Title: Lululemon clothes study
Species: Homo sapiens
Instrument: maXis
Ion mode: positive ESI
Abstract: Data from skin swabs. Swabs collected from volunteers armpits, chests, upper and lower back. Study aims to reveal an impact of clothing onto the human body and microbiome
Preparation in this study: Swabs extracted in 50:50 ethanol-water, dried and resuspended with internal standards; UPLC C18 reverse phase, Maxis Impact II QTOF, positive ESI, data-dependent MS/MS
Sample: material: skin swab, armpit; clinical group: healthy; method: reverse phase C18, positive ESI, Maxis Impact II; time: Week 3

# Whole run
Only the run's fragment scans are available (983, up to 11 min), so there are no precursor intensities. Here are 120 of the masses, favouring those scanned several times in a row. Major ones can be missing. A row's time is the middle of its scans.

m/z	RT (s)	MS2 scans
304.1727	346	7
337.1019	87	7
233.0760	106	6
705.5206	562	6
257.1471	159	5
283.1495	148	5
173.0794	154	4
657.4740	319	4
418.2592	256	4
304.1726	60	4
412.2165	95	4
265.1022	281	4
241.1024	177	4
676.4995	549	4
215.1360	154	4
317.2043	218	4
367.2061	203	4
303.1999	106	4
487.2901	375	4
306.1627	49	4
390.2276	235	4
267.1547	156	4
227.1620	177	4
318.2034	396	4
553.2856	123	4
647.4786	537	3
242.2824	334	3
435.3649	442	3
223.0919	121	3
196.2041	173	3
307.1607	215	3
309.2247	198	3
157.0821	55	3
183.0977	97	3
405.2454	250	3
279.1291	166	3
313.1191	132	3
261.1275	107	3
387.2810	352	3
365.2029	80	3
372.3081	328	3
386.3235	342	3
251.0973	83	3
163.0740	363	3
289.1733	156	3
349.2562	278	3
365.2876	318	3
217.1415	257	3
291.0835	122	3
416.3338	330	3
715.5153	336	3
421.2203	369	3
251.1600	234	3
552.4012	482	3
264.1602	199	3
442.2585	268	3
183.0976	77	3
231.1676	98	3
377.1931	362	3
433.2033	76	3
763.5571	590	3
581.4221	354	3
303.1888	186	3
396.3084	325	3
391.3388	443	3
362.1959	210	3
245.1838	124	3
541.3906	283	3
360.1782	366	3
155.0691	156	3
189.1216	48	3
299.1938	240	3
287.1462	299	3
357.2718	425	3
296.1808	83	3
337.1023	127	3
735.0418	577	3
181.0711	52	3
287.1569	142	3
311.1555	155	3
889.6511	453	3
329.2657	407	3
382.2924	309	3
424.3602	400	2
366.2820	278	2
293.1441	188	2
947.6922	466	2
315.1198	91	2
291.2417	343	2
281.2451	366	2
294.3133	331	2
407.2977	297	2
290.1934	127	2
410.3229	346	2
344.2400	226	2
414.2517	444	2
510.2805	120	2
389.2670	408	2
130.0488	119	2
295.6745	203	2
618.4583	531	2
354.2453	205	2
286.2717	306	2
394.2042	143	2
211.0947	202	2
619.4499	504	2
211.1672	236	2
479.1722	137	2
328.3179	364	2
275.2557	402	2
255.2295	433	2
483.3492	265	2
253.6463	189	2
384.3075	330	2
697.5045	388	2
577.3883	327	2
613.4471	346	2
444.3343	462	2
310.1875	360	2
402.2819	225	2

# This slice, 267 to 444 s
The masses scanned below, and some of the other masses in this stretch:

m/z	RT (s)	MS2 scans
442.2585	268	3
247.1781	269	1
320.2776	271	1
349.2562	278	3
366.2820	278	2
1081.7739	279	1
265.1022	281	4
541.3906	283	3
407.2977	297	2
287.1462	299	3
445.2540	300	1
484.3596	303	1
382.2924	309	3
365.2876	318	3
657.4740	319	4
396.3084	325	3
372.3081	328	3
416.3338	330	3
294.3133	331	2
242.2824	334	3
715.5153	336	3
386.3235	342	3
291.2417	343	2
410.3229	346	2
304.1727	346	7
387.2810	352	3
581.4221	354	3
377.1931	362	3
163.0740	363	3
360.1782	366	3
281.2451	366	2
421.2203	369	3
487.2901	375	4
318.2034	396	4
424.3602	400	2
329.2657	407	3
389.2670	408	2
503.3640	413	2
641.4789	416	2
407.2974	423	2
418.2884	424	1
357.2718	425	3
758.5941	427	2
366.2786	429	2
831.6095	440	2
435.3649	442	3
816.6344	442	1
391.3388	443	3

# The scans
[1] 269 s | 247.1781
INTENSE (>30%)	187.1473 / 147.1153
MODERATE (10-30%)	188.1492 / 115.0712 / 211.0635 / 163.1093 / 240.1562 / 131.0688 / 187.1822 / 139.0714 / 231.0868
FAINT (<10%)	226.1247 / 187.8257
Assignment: Candidate ion formulas, none certain: C15H23N2O+, score 0.16.

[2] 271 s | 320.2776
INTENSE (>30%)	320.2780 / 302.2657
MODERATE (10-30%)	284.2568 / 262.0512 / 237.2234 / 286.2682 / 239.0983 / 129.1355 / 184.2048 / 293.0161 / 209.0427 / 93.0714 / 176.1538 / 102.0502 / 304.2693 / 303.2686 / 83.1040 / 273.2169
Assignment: Precursor loses H2O to 302.2657, 2 H2O to 284.2568. By mass alone: 93.0714 C7H9+.

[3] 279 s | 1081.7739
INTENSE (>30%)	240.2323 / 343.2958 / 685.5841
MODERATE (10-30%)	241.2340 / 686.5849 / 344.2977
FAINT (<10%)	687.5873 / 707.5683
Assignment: Tentative composition C54H113O20+. Another ion of the same compound would help confirm this. Some main peaks are unassigned, so the spectrum may be mixed.

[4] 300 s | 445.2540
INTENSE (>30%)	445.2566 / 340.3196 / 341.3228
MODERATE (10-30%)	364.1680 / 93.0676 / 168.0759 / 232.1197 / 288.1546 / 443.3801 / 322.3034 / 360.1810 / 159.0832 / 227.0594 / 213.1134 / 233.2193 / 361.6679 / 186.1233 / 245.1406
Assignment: Tentative composition C21H42KO7+. Another ion of the same compound would help confirm this. Some main peaks are unassigned, so the spectrum may be mixed.

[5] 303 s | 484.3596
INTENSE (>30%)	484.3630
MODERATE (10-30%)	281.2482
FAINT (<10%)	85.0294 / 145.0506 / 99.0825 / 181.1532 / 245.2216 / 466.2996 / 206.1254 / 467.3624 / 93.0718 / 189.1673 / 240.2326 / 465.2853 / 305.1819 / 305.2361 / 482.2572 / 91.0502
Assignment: By mass alone: 93.0718 C7H9+, 85.0294 C4H5O2+.

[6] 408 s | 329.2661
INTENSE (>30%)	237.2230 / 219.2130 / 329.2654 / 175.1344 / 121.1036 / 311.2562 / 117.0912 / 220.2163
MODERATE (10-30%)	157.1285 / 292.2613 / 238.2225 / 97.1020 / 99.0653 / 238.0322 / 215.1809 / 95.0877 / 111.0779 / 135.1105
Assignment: The ion is C19H37O4+. This scan alone may not settle the call. Some main peaks are unassigned, so the spectrum may be mixed.

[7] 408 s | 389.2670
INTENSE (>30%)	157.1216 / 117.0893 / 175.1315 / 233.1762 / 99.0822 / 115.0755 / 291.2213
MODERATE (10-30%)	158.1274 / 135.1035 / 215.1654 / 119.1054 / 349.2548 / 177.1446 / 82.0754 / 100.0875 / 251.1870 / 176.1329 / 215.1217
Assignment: By mass alone: 119.1054 C6H15O2+, 99.0822 C6H11O+.

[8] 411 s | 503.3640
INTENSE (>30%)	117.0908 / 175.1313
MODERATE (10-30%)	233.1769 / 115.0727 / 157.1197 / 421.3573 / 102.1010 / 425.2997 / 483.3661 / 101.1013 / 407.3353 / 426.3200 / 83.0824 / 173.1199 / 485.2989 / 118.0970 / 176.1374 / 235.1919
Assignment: By mass alone: 102.1010 C4H12N3+.

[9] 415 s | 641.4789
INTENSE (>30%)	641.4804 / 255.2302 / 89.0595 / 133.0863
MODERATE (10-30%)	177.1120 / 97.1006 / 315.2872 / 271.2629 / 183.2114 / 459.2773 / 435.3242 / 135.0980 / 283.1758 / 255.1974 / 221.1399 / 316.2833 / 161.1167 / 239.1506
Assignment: Ion C33H69O11+, likely [M+H]+ of C33H68O11; structure open. This scan alone may not settle the call.
Structure candidates for C33H68O11 [M+H]+, most likely first:
C13-Alcohol-10-ethoxylate, CCCCCCCCCCCCCOCCOCCOCCOCCOCCOCCOCCOCCOCCOCCO (12%)
CC(C)CCCCCCCCCCOCCOCCOCCOCCOCCOCCOCCOCCOCCOCCO (4%)
not listed (84%)
Assigned peaks:
89.0595 C4H9O2+
97.1006 C7H13+
133.0863 C6H13O3+
161.1167 C8H17O3+
177.1120 C8H17O4+
183.2114 C13H27+
221.1399 C10H21O5+
239.1506 C10H23O6+
255.1974 C15H27O3+
255.2302 C16H31O2+
271.2629 C17H35O2+
283.1758 C12H27O7+
315.2872 C19H39O3+
459.2773 C20H43O11+
641.4804 C33H69O11+ precursor

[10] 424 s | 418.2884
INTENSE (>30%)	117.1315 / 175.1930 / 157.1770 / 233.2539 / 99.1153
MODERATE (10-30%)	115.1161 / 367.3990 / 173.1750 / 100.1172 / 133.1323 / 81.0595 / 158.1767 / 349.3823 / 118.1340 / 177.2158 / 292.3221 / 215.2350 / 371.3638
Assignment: By mass alone: 173.1750 C8H21N4+, 133.1323 C6H17N2O+, 99.1153 C7H15+.

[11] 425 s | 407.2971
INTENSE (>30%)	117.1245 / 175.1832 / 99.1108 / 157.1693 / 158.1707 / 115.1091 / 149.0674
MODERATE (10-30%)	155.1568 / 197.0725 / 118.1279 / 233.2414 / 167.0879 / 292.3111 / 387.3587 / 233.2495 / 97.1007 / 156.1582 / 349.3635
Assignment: Tentative composition C21H43O7+. This scan alone may not settle the call. Some main peaks are unassigned, so the spectrum may be mixed.

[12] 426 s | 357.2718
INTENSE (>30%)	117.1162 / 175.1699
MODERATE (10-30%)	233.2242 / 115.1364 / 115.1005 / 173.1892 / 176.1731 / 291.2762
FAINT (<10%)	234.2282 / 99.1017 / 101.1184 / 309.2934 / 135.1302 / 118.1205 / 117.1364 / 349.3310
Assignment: By mass alone: 173.1892 C11H25O+. Candidate ion formulas, none certain: C19H37N2O4+, score 0.09.

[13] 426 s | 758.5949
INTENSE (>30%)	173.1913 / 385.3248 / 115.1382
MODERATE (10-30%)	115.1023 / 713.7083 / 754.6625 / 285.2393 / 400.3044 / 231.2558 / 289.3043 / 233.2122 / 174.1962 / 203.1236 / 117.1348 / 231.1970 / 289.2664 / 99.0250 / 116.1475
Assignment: By mass alone: 173.1913 C11H25O+.

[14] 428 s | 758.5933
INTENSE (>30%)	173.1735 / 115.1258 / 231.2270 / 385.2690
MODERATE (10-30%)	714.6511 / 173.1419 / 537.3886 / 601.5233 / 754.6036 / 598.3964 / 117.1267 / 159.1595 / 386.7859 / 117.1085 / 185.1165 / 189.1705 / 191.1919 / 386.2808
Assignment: By mass alone: 159.1595 C7H19N4+, 117.1267 C7H17O+.

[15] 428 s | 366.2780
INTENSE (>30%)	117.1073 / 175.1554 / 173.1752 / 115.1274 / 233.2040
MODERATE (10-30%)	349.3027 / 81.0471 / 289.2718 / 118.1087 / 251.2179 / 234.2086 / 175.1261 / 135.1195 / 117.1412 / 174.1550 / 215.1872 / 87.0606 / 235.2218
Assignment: By mass alone: 173.1752 C8H21N4+.

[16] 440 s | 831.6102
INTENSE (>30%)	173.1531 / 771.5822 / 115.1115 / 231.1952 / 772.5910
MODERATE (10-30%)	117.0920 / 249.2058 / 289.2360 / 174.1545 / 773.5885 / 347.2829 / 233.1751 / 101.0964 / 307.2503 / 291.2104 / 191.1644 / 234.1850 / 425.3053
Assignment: Not annotated.

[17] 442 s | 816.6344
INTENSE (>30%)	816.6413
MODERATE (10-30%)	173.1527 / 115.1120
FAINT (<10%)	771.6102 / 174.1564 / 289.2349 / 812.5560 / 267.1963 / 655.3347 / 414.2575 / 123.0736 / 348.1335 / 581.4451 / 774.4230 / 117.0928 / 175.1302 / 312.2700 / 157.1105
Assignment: Precursor loses CH3NO to 771.6102. By mass alone: 117.0928 C6H13O2+.

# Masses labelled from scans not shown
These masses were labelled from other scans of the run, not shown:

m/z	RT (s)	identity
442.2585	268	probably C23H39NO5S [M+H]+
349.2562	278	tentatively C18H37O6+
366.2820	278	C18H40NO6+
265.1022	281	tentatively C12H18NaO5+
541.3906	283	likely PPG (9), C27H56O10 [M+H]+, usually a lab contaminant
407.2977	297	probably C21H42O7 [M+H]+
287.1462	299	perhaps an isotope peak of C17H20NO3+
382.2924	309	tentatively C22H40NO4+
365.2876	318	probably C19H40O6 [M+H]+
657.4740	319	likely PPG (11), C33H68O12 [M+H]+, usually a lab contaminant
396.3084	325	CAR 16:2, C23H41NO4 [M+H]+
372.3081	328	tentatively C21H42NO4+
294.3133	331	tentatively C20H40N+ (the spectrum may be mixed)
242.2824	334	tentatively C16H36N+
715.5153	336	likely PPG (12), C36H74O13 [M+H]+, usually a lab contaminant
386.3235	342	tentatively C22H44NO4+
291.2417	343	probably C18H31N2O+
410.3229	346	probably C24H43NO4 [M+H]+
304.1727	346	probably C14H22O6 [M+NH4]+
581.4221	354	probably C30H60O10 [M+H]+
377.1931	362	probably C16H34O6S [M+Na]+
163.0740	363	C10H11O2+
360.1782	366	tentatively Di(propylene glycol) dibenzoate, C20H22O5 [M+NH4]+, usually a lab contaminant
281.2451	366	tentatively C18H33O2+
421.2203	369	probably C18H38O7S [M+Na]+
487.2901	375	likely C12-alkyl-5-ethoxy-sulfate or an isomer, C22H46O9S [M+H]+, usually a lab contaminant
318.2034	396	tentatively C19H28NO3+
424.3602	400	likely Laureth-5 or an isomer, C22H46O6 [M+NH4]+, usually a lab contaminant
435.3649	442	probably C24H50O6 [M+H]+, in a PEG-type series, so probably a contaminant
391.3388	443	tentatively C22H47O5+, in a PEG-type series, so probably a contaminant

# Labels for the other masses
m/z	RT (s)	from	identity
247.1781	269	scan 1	no label
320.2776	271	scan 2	no label
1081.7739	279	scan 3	tentatively C54H113O20+ (the spectrum may be mixed)
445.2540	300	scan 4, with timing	probably [M+K]+ of the molecule that gives 407.2977 (C21H42O7)
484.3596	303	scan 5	no label
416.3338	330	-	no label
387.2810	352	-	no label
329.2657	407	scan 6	probably C19H37O4+ (the spectrum may be mixed)
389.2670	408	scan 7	no label
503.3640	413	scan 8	no label
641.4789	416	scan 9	probably C33H68O11 [M+H]+
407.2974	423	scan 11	tentatively C21H43O7+ (the spectrum may be mixed)
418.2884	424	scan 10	no label
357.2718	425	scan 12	no label
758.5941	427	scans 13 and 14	no label
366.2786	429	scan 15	no label
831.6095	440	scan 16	no label
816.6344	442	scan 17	no label

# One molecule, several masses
- At 297 s, 2 masses probably come from one molecule, C21H42O7: 407.2977 [M+H]+ and 445.2540 [M+K]+.